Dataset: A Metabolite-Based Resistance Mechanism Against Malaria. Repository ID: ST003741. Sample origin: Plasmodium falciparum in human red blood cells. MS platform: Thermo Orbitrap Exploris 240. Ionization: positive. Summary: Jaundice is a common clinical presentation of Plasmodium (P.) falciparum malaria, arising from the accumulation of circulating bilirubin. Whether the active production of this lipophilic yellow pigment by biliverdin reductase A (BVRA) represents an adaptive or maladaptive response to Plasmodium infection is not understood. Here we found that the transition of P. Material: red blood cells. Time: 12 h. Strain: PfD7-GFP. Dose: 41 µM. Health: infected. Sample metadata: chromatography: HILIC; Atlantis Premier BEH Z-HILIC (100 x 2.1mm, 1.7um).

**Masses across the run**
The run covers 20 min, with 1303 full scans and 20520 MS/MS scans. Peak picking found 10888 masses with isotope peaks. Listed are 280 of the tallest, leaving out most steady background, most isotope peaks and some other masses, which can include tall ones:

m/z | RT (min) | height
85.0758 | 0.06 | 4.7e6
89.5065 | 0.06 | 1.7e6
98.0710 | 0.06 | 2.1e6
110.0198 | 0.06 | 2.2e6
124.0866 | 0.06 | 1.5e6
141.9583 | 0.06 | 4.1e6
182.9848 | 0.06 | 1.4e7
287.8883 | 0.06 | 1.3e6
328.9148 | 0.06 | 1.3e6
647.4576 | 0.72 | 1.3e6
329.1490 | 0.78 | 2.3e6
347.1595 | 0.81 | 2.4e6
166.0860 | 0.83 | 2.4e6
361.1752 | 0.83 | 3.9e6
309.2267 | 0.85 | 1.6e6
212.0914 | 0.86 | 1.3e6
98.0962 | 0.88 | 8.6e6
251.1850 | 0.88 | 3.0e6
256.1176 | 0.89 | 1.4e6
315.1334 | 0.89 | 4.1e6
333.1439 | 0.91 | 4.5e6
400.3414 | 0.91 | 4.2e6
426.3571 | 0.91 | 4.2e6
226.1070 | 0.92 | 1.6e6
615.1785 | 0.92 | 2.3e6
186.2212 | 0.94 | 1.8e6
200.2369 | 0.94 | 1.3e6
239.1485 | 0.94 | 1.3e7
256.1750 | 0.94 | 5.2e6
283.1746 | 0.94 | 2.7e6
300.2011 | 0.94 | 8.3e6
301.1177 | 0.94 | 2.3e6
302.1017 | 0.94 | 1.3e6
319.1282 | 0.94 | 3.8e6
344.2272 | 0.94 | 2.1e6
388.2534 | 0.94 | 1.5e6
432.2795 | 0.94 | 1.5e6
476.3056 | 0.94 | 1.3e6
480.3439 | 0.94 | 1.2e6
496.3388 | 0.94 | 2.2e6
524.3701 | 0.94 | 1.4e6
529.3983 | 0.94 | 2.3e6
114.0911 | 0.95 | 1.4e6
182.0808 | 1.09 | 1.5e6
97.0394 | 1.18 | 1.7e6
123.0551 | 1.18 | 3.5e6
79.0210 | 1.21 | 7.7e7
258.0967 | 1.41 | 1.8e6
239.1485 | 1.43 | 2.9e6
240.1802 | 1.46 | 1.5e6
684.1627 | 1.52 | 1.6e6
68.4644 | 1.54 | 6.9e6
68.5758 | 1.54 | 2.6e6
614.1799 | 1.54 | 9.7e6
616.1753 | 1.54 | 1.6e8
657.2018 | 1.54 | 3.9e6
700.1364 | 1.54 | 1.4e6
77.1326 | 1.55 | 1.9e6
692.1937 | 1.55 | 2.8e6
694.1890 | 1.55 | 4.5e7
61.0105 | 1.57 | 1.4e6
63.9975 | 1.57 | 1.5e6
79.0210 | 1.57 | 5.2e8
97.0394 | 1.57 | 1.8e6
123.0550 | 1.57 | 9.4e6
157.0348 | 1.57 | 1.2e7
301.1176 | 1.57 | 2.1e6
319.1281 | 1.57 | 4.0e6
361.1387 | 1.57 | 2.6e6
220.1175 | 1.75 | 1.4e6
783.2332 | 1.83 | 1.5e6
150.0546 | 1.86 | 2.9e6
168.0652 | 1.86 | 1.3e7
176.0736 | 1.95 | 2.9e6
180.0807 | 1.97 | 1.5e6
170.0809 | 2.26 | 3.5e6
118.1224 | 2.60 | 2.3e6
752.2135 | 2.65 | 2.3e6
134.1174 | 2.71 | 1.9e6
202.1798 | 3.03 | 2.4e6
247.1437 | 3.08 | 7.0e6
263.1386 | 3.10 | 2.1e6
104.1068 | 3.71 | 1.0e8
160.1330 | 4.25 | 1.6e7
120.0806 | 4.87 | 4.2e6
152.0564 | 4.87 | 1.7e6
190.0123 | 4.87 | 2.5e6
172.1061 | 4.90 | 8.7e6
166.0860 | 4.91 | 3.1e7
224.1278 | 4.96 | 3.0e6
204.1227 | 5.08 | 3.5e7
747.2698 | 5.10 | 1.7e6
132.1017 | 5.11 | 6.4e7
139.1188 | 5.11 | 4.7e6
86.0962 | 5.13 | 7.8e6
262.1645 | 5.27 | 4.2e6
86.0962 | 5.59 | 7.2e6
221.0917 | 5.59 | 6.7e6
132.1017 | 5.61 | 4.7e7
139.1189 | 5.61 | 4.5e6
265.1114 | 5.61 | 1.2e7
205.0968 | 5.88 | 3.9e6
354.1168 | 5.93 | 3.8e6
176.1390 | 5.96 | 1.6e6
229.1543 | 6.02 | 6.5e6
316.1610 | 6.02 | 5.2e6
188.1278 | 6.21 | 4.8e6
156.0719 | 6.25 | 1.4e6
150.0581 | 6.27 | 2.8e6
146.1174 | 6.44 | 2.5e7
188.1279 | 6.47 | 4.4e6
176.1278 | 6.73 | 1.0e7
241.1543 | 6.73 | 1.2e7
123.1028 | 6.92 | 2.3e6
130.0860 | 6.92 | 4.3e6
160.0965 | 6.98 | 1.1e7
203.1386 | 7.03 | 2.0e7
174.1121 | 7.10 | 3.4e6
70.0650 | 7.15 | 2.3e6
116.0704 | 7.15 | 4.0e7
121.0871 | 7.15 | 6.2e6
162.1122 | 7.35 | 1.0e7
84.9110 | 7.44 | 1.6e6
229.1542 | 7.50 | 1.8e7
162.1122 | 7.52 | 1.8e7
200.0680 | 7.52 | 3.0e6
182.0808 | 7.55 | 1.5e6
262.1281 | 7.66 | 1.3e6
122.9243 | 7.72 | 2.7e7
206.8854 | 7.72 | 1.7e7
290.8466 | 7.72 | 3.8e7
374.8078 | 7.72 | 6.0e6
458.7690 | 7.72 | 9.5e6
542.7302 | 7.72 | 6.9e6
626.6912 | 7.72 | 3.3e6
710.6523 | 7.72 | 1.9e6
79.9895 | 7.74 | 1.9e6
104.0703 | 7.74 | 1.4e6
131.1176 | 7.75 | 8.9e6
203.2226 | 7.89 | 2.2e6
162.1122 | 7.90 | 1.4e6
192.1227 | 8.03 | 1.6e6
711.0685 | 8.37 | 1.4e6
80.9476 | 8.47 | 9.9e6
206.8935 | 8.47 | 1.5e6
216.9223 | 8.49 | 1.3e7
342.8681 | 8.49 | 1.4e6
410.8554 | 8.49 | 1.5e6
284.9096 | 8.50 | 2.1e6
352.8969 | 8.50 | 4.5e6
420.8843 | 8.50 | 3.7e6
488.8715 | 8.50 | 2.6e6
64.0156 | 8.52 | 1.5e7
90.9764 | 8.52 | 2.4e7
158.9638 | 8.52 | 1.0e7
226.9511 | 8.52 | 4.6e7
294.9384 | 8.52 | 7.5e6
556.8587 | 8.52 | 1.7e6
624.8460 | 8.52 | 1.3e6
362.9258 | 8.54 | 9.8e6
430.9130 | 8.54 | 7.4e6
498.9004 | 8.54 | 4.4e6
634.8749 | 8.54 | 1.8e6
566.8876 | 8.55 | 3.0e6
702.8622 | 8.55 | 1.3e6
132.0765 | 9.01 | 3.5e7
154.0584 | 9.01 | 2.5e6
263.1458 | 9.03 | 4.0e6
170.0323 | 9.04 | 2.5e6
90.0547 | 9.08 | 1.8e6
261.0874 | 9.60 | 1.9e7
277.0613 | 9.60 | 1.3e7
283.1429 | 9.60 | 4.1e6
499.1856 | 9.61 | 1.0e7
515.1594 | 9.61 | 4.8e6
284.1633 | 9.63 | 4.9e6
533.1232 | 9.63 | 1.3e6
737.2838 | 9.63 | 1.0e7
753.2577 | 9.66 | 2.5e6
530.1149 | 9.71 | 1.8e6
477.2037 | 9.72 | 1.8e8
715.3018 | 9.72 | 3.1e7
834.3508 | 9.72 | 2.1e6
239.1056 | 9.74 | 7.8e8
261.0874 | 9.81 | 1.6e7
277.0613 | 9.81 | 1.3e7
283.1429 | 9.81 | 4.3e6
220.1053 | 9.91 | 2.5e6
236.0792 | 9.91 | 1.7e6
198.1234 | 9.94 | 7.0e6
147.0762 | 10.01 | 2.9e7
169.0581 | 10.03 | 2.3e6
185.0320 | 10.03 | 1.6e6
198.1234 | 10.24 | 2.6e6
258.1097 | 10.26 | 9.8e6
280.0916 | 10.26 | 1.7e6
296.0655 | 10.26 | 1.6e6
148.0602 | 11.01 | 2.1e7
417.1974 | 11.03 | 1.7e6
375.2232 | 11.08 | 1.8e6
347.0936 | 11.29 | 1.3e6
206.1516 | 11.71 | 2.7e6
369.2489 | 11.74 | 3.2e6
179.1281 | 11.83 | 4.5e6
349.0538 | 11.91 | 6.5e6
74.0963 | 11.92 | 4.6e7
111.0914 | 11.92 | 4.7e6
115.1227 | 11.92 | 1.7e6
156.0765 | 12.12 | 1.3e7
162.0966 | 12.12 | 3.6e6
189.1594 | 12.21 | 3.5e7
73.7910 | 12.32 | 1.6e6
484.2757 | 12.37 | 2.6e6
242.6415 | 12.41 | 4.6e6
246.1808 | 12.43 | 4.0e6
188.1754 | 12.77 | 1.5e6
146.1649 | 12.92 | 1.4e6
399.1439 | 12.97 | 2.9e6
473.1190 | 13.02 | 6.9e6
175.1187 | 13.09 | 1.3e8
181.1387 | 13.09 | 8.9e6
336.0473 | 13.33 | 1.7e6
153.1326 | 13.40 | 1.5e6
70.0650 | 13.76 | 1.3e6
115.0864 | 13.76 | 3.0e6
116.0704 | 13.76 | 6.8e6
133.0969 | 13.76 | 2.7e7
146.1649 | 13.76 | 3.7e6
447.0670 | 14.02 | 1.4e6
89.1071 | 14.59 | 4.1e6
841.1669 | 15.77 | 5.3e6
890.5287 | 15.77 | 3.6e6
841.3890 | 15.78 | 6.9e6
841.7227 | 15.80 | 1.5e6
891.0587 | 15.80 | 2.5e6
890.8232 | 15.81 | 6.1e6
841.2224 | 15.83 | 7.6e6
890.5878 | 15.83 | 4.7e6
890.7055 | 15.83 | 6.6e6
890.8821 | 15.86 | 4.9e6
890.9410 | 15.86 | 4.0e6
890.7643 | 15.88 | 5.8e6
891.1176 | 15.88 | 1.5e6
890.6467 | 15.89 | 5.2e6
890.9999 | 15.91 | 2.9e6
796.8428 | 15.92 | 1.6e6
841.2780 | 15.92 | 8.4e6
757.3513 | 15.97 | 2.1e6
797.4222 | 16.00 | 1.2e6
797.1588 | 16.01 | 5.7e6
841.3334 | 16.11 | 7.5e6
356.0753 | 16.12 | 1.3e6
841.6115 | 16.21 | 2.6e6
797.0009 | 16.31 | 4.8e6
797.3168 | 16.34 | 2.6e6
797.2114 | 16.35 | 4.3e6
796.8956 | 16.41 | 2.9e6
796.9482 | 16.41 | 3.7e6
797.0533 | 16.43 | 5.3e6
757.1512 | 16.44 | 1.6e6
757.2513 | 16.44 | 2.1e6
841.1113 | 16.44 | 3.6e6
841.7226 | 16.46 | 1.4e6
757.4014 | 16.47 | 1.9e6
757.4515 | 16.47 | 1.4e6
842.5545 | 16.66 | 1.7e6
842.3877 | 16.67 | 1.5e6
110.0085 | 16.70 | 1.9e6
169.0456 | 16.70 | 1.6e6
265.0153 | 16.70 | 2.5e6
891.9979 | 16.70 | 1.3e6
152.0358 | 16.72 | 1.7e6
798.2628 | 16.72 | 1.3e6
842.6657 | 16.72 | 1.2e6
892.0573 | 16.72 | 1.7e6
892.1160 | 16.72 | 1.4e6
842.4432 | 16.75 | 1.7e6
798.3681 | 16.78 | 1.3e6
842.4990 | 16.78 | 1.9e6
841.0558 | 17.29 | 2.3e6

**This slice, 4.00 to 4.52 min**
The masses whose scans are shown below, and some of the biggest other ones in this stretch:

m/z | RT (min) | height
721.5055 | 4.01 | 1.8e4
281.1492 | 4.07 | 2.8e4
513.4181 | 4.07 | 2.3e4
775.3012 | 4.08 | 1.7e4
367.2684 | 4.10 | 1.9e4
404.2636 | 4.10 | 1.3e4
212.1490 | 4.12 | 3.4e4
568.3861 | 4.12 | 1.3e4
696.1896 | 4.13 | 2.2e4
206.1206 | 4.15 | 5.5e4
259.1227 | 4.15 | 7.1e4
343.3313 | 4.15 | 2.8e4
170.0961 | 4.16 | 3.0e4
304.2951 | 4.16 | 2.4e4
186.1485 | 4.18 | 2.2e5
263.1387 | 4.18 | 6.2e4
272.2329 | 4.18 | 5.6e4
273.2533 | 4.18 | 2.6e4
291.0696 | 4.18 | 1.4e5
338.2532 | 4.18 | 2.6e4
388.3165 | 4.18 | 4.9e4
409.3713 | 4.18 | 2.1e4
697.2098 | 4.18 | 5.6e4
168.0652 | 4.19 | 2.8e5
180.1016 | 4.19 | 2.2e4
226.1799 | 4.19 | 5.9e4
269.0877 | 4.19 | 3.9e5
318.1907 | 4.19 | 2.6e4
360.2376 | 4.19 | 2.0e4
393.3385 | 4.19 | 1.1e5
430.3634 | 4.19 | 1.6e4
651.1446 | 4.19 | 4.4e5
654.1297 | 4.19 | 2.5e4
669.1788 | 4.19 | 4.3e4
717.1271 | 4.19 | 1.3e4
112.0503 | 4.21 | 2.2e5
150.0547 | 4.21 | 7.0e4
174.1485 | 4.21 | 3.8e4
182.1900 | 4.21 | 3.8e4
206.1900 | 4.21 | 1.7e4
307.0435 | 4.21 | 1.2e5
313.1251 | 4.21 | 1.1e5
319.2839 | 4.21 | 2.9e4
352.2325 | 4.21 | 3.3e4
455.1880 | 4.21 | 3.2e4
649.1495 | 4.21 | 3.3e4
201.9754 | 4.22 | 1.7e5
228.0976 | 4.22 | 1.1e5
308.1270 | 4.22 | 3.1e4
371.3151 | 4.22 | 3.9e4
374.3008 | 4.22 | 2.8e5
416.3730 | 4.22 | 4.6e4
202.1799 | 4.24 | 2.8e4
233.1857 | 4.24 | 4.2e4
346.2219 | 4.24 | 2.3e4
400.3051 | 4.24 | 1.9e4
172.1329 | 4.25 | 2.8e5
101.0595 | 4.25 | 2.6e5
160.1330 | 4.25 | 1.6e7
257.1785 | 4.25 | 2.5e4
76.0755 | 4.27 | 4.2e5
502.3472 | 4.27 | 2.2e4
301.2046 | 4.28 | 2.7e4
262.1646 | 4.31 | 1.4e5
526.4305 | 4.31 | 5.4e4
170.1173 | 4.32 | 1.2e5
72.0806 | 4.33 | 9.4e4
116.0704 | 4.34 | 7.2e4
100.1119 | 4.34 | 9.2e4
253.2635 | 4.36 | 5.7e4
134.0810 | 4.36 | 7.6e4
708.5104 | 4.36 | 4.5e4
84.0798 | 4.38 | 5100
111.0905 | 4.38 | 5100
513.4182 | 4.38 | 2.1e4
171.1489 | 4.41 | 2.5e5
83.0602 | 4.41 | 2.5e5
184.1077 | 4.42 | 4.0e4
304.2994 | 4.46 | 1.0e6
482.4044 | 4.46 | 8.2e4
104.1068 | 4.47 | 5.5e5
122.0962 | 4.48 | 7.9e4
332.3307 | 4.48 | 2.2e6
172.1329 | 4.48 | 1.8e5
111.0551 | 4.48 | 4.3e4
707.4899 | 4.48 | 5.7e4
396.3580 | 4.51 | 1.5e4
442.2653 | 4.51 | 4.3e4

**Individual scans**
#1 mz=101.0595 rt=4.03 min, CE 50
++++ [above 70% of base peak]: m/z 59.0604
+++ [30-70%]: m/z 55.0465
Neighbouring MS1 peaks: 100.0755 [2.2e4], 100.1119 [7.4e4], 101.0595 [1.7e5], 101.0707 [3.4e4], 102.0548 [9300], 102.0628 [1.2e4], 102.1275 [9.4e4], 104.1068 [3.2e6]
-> The ion is C5H9O2+. This scan alone may not settle the call. Much of the strong signal is not assigned to this ion.

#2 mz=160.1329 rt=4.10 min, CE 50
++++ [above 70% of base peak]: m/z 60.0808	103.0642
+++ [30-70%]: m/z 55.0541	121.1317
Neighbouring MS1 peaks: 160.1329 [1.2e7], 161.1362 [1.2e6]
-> Fragments: 60.0808 C3H10N+, 55.0541 C4H7+. The ion is C8H18NO2+.

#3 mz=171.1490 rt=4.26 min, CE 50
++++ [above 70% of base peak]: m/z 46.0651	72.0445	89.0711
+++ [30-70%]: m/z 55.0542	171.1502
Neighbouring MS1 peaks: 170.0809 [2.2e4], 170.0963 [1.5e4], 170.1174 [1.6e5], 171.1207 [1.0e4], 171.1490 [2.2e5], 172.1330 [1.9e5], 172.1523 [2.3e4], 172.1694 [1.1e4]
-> [M+H]+ of C9H18N2O: 3-Cyclohexyl-1,1-dimethylurea, CN(C)C(=O)NC1CCCCC1. Likely class: Organic carbonic acids and derivatives.
Possible structures for C9H18N2O [M+H]+ (probability):
0.92 3-Cyclohexyl-1,1-dimethylurea, CN(C)C(=O)NC1CCCCC1
0.08 other

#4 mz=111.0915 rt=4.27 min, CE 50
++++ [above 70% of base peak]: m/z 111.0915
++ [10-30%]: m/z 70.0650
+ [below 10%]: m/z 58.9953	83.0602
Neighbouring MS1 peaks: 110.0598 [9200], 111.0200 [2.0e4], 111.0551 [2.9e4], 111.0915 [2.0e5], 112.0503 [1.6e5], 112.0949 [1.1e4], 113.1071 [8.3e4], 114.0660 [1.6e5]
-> Assigned ions: 83.0602 C4H7N2+, 70.0650 C4H8N+. The ion is C6H11N2+.

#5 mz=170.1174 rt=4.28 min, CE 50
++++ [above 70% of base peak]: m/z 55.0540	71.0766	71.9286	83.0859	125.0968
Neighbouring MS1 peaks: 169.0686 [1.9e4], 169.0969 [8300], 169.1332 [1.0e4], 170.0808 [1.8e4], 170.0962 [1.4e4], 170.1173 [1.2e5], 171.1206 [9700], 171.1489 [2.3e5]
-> Fragment formulas: 125.0968 C8H13O+, 83.0859 C6H11+. The ion is C9H16NO2+.

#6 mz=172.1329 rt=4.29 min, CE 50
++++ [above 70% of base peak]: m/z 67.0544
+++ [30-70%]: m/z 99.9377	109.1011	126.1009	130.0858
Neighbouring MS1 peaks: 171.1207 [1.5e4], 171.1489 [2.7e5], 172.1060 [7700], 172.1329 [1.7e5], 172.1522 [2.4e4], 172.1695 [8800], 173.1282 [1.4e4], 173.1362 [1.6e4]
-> Assigned ions: 130.0858 C6H12NO2+, 109.1011 C8H13+, 67.0544 C5H7+. The ion is C9H18NO2+.
Possible structures for C9H17NO2 [M+H]+ (probability):
0.26 1-Amino-4-ethylcyclohexanecarboxylic acid, CCC1CCC(N)(C(=O)O)CC1
0.74 other

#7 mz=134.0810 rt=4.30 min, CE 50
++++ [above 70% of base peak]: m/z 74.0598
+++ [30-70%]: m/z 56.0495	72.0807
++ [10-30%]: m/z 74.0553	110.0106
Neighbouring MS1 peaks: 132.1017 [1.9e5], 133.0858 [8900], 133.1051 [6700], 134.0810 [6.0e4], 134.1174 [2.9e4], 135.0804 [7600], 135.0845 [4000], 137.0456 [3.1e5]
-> Peaks explained: 74.0598 C3H8NO+, 72.0807 C4H10N+, 56.0495 C3H6N+. C5H12NO3+; most likely C5H11NO3 as [M+H]+. No structure assigned. Likely class: Carboxylic acids and derivatives.
Possible structures for C5H11NO3 [M+H]+ (probability):
0.15 beta-Homothreonine, CC(O)C(N)CC(=O)O
0.07 (3-amino-3-hydroxypropyl) acetate, CC(=O)OCCC(N)O
0.78 other

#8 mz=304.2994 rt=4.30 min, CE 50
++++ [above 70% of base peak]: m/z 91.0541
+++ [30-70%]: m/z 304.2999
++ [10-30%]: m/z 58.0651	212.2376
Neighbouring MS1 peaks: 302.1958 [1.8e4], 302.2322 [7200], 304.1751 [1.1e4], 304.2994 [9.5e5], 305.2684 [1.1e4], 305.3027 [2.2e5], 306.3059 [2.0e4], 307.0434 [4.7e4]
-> Assigned ions: 91.0541 C7H7+, 58.0651 C3H8N+. Benzododecinium, CCCCCCCCCCCC[N+](C)(C)Cc1ccccc1 or a close isomer (C21H38N, [M]+). Likely class: Benzene and substituted derivatives.

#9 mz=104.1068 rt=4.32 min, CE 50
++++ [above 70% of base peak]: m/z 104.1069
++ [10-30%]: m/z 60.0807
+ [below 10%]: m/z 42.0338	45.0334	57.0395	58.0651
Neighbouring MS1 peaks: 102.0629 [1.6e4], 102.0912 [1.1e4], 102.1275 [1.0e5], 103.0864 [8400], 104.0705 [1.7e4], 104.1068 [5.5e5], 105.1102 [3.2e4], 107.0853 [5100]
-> Fragments: 60.0807 C3H10N+, 58.0651 C3H8N+, 45.0334 C2H5O+, 42.0338 C2H4N+. The ion is C5H14NO+. Likely class: Organonitrogen compounds.

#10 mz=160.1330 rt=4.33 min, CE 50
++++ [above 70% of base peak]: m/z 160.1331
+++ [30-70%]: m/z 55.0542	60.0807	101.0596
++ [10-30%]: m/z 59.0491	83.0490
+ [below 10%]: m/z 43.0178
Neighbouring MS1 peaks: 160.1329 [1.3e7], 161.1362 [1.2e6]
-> Assigned ions: 101.0596 C5H9O2+, 83.0490 C5H7O+, 60.0807 C3H10N+, 59.0491 C3H7O+, 55.0542 C4H7+, 43.0178 C2H3O+. The ion is C8H18NO2+.

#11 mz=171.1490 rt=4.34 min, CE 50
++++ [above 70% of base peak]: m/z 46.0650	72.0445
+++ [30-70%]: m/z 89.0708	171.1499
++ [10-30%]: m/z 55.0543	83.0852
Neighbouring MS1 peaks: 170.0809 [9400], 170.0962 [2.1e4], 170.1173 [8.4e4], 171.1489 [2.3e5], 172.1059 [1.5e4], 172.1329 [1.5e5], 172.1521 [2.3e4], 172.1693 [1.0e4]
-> [M+H]+ of C9H18N2O: 3-Cyclohexyl-1,1-dimethylurea, CN(C)C(=O)NC1CCCCC1. Likely class: Organic carbonic acids and derivatives.
Possible structures for C9H18N2O [M+H]+ (probability):
0.92 3-Cyclohexyl-1,1-dimethylurea, CN(C)C(=O)NC1CCCCC1
0.08 other

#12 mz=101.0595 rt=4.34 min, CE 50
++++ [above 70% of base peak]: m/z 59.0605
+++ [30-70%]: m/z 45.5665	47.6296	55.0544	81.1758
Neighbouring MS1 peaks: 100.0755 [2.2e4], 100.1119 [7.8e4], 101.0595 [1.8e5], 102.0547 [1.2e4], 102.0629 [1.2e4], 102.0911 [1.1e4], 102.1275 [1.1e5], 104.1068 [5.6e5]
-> Comes out with scan 10, whose fragments include this mass, so it may be a piece broken off in the ion source. Going by this scan only: Precursor loses CH2O2 to 55.0544. C5H9O2+; most likely C5H8O2 as [M+H]+. No structure assigned. Much of the strong signal is not assigned to this ion.

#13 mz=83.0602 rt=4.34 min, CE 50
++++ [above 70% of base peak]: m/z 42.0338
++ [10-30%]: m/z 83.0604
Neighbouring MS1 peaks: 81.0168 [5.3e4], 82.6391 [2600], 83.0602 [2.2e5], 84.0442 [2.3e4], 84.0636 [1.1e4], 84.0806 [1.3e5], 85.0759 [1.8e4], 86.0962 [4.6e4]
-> The ion is C4H7N2+. This scan alone may not settle the call.

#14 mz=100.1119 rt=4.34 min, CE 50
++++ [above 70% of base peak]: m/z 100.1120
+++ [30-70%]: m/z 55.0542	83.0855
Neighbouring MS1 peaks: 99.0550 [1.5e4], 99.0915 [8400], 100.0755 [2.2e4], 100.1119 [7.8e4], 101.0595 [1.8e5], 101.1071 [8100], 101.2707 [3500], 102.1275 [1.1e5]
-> Peaks explained: 83.0855 C6H11+, 55.0542 C4H7+. The ion is C6H14N+.

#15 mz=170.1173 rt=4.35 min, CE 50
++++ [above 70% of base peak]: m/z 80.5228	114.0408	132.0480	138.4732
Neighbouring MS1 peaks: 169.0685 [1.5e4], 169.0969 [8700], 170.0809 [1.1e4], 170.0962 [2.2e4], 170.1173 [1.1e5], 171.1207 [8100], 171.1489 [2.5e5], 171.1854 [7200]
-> The ion is C9H16NO2+. This scan alone may not settle the call. Much of the strong signal is not assigned to this ion.

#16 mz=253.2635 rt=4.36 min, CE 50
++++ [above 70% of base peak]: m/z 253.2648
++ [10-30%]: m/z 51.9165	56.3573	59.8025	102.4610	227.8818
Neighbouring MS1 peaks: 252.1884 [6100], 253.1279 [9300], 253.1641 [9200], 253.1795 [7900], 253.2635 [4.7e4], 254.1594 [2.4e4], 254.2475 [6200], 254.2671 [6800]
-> Best ion formula, uncertain: C16H33N2+. This scan alone may not settle the call. Much of the strong signal is not assigned to this ion.

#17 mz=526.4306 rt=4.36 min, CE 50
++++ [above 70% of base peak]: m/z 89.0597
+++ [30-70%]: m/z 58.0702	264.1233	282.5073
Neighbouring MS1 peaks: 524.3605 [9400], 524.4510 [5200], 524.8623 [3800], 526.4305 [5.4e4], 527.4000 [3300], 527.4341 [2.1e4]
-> Best ion formula, uncertain: C27H60NO8+. This scan alone may not settle the call.

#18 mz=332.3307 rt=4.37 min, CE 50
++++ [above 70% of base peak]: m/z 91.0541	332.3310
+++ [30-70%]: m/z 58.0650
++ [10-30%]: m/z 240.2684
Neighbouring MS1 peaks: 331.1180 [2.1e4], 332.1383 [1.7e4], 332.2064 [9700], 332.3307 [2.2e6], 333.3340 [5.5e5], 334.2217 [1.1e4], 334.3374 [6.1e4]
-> Assigned ions: 91.0541 C7H7+, 58.0650 C3H8N+. Benzyl-dimethyl-tetradecylammonium, CCCCCCCCCCCCCC[N+](C)(C)Cc1ccccc1 or a close isomer (C23H42N, [M]+). Likely class: Benzene and substituted derivatives.

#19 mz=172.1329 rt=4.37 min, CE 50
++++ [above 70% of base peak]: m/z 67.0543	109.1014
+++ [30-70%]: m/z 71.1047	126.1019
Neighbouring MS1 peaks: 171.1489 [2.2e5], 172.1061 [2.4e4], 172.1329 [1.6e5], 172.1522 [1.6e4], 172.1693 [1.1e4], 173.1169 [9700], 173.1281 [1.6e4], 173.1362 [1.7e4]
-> Fragment formulas: 109.1014 C8H13+, 67.0543 C5H7+. The ion is C9H18NO2+. Likely class: Carboxylic acids and derivatives.

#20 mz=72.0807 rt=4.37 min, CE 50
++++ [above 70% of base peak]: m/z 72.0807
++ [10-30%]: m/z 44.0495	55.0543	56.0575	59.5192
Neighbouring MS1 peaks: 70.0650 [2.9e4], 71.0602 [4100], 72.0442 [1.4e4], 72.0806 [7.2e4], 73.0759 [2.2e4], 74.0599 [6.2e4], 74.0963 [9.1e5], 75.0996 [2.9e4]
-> Precursor loses NH3 to 55.0543, C2H4 to 44.0495. Assigned ions: 55.0543 C4H7+, 44.0495 C2H6N+. C4H10N+; most likely C4H9N as [M+H]+. No structure assigned.
Possible structures for C4H9N [M+H]+ (probability):
0.35 Pyrrolidine, C1CCNC1
0.65 other

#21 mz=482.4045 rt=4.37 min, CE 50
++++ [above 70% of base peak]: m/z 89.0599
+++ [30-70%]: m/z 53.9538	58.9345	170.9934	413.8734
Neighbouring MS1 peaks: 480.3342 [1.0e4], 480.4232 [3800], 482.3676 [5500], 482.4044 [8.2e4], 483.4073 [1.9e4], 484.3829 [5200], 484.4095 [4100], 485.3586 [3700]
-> Best ion formula, uncertain: C25H56NO7+. This scan alone may not settle the call. Much of the strong signal is not assigned to this ion.

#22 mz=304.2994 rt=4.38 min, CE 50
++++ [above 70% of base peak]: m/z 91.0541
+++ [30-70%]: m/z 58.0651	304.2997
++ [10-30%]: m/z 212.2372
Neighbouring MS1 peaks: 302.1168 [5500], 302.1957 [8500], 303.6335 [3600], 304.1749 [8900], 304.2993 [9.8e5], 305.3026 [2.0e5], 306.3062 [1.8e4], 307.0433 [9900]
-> Peaks explained: 212.2372 C14H30N+, 91.0541 C7H7+, 58.0651 C3H8N+. The ion is C21H38N+. Likely class: Benzene and substituted derivatives.

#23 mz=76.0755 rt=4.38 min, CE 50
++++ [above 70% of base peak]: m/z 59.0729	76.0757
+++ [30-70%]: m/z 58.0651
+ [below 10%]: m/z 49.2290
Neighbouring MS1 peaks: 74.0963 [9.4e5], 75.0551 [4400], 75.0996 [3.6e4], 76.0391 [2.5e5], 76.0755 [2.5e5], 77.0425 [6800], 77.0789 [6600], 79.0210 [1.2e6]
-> Precursor loses H2O to 58.0651. [M+H]+ of C3H9NO: Trimethylamine N-oxide, C[N+](C)(C)[O-]. Likely class: Organonitrogen compounds. The spectrum may be mixed.
Possible structures for C3H9NO [M+H]+ (probability):
0.90 Trimethylamine N-oxide, C[N+](C)(C)[O-]
0.10 other

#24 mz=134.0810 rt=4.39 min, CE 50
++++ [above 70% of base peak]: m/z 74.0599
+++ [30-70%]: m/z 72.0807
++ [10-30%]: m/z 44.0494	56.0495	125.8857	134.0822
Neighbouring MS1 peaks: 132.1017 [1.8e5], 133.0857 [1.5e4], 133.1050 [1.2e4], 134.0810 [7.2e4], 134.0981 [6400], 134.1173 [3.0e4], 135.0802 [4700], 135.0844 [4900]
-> Peaks explained: 74.0599 C3H8NO+, 72.0807 C4H10N+, 56.0495 C3H6N+, 44.0494 C2H6N+. C5H12NO3+; most likely C5H11NO3 as [M+H]+. No structure assigned. Likely class: Carboxylic acids and derivatives.

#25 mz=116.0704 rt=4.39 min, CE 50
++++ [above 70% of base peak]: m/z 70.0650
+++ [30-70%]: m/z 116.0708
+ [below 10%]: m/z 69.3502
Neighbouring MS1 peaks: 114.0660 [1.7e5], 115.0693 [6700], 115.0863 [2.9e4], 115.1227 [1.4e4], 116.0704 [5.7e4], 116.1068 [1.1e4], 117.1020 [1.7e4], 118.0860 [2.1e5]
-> Precursor loses CH2O2 to 70.0650. [M+H]+ of C5H9NO2, probably Proline, O=C(O)C1CCCN1. Likely class: Carboxylic acids and derivatives. This scan alone may not settle the call.
Possible structures for C5H9NO2 [M+H]+ (probability):
0.89 Proline, O=C(O)C1CCCN1
0.11 other

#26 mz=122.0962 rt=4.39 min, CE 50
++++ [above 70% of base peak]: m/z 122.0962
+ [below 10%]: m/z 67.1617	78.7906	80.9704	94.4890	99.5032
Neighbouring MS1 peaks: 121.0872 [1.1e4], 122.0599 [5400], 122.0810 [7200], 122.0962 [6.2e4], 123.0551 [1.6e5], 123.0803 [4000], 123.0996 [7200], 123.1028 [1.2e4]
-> The ion is C8H12N+. This scan alone may not settle the call.

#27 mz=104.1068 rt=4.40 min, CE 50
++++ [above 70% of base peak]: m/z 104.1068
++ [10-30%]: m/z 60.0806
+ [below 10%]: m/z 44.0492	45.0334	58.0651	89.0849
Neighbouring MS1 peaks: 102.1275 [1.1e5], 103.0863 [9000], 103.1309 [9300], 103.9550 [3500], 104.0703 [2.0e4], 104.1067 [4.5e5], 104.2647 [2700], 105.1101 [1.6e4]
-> Assigned ions: 60.0806 C3H10N+, 58.0651 C3H8N+, 45.0334 C2H5O+, 44.0492 C2H6N+. The ion is C5H14NO+. Likely class: Organonitrogen compounds.

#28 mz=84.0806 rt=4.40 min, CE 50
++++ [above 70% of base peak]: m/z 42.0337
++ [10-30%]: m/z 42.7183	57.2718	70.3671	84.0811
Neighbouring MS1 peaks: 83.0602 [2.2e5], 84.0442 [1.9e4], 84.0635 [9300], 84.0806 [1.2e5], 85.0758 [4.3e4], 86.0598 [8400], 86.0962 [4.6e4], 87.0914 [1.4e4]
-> Precursor loses C3H6 to 42.0337. The ion is C5H10N+. This scan alone may not settle the call.

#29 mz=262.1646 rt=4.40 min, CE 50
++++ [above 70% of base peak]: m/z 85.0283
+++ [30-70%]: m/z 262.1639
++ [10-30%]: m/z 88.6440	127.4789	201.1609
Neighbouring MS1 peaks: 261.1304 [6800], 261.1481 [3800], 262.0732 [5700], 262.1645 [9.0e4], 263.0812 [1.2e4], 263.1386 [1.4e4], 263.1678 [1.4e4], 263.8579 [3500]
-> Best ion formula, uncertain: C12H24NO5+. This scan alone may not settle the call.

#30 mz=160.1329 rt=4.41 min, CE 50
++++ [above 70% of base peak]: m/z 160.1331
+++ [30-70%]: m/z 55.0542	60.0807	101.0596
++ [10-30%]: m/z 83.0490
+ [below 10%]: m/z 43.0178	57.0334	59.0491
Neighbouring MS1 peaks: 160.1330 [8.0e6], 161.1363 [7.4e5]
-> The ion is C8H18NO2+.

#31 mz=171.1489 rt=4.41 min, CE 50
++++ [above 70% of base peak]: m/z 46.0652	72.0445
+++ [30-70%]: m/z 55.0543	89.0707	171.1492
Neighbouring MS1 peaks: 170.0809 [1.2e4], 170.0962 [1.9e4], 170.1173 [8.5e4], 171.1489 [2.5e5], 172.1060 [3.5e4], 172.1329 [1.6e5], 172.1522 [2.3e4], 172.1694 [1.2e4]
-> Fragment formulas: 89.0707 C3H9N2O+, 72.0445 C3H6NO+, 55.0543 C4H7+, 46.0652 C2H8N+. C9H19N2O+; most likely C9H18N2O as [M+H]+. No structure assigned. Likely class: Organic carbonic acids and derivatives.
Possible structures for C9H18N2O [M+H]+ (probability):
0.19 3-Cyclohexyl-1,1-dimethylurea, CN(C)C(=O)NC1CCCCC1
0.81 other

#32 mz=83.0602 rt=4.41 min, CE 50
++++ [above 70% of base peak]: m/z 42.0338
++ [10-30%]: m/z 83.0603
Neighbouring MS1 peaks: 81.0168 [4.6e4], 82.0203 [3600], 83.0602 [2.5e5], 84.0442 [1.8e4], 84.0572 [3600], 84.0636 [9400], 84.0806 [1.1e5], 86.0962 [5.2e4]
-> The ion is C4H7N2+.

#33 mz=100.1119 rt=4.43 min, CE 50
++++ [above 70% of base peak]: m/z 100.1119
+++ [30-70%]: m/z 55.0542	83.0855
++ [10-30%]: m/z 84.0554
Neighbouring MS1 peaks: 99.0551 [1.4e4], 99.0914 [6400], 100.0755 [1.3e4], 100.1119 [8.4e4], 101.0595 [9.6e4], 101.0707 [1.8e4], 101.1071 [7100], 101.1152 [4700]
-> Assigned product ions: 83.0855 C6H11+, 55.0542 C4H7+. The ion is C6H14N+.

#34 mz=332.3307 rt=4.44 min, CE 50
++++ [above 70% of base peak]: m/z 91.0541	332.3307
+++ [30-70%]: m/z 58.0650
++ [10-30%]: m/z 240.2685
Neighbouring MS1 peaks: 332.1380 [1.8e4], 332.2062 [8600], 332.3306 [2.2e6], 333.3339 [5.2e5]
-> Fragment formulas: 91.0541 C7H7+, 58.0650 C3H8N+. Benzyl-dimethyl-tetradecylammonium, CCCCCCCCCCCCCC[N+](C)(C)Cc1ccccc1 or a close isomer (C23H42N, [M]+). Likely class: Benzene and substituted derivatives.

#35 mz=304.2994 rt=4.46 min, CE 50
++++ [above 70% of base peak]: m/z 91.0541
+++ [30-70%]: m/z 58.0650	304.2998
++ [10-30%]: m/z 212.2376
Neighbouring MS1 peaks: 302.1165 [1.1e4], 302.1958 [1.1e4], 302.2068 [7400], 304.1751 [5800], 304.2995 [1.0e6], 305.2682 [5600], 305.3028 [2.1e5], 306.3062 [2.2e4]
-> Assigned ions: 212.2376 C14H30N+, 91.0541 C7H7+, 58.0650 C3H8N+. Benzododecinium, CCCCCCCCCCCC[N+](C)(C)Cc1ccccc1 or a close isomer (C21H38N, [M]+). Likely class: Benzene and substituted derivatives.

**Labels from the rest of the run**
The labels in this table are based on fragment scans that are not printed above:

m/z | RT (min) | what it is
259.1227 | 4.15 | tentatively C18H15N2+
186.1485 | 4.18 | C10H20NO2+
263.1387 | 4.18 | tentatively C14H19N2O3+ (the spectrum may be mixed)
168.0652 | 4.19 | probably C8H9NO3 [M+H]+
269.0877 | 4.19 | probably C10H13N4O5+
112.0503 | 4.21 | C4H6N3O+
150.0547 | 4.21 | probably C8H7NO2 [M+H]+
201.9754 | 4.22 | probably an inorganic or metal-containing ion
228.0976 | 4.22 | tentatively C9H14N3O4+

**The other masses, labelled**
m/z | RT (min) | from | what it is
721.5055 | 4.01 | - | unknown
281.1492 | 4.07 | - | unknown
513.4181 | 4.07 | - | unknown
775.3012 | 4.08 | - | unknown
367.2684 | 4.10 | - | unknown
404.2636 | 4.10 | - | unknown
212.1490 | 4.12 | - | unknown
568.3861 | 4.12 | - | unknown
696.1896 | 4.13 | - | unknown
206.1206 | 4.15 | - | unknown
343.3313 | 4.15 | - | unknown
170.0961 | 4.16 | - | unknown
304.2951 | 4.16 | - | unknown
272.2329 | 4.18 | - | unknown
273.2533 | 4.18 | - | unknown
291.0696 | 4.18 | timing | probably [M+Na]+ of the molecule that gives 269.0877 (C10H12N4O5)
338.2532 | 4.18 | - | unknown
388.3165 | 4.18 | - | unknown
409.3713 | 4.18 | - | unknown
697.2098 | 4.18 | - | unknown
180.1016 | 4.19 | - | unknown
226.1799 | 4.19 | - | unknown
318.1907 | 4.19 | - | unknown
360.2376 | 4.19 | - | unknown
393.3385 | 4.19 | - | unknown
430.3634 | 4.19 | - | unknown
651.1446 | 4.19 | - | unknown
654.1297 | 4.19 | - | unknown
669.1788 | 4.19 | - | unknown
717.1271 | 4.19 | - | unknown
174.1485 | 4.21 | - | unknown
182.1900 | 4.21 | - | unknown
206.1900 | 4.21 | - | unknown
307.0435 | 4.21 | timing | probably [M+K]+ of the molecule that gives 269.0877 (C10H12N4O5)
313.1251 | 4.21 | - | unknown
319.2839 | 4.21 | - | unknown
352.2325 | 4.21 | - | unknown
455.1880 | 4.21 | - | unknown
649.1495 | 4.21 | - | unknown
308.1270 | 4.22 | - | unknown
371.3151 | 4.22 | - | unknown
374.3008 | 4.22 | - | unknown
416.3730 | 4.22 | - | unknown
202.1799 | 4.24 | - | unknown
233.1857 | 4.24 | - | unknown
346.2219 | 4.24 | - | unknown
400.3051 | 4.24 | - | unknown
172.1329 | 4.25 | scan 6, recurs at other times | C9H18NO2+ (perhaps background, or a peak's tail)
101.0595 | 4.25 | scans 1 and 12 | probably C5H8O2 [M+H]+ (the spectrum may be mixed)
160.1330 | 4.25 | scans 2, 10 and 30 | C8H18NO2+
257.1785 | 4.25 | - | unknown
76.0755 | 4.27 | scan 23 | Trimethylamine N-oxide, C3H9NO [M+H]+ (the spectrum may be mixed)
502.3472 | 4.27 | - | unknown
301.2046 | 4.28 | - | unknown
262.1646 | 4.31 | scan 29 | tentatively C12H24NO5+
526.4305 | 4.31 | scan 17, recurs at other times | tentatively C27H60NO8+ (perhaps background, or a peak's tail)
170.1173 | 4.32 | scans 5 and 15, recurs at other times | C9H16NO2+ (perhaps background, or a peak's tail)
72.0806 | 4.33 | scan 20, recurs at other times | probably C4H9N [M+H]+ (perhaps background, or a peak's tail)
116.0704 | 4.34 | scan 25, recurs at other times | likely Proline, C5H9NO2 [M+H]+ (perhaps background, or a peak's tail)
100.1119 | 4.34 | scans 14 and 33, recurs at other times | C6H14N+ (perhaps background, or a peak's tail)
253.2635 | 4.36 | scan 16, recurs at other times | tentatively C16H33N2+ (the spectrum may be mixed) (perhaps background, or a peak's tail)
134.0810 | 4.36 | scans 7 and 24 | probably C5H11NO3 [M+H]+
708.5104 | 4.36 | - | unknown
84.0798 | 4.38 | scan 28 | probably C5H10N+
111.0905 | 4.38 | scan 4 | C6H11N2+
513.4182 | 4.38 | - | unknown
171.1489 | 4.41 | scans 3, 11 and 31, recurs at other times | 3-Cyclohexyl-1,1-dimethylurea, C9H18N2O [M+H]+ (perhaps background, or a peak's tail)
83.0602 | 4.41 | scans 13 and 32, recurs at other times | probably C4H7N2+ (perhaps background, or a peak's tail)
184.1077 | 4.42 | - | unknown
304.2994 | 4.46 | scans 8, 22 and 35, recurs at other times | Benzododecinium or an isomer, C21H38N [M]+, usually a lab contaminant (perhaps background, or a peak's tail)
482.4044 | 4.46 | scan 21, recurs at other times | tentatively C25H56NO7+ (the spectrum may be mixed) (perhaps background, or a peak's tail)
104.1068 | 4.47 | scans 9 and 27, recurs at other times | C5H14NO+ (perhaps background, or a peak's tail)
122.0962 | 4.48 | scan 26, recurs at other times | probably C8H12N+ (perhaps background, or a peak's tail)
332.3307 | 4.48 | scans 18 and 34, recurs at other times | Benzyl-dimethyl-tetradecylammonium or an isomer, C23H42N [M]+, usually a lab contaminant (perhaps background, or a peak's tail)
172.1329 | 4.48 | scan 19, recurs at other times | C9H18NO2+ (perhaps background, or a peak's tail)
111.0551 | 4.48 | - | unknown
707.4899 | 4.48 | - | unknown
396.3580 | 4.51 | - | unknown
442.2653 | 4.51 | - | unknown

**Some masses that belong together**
- At 4.19 min, 3 masses probably come from one molecule, C10H12N4O5: 269.0877 [M+H]+, 291.0696 [M+Na]+ and 307.0435 [M+K]+.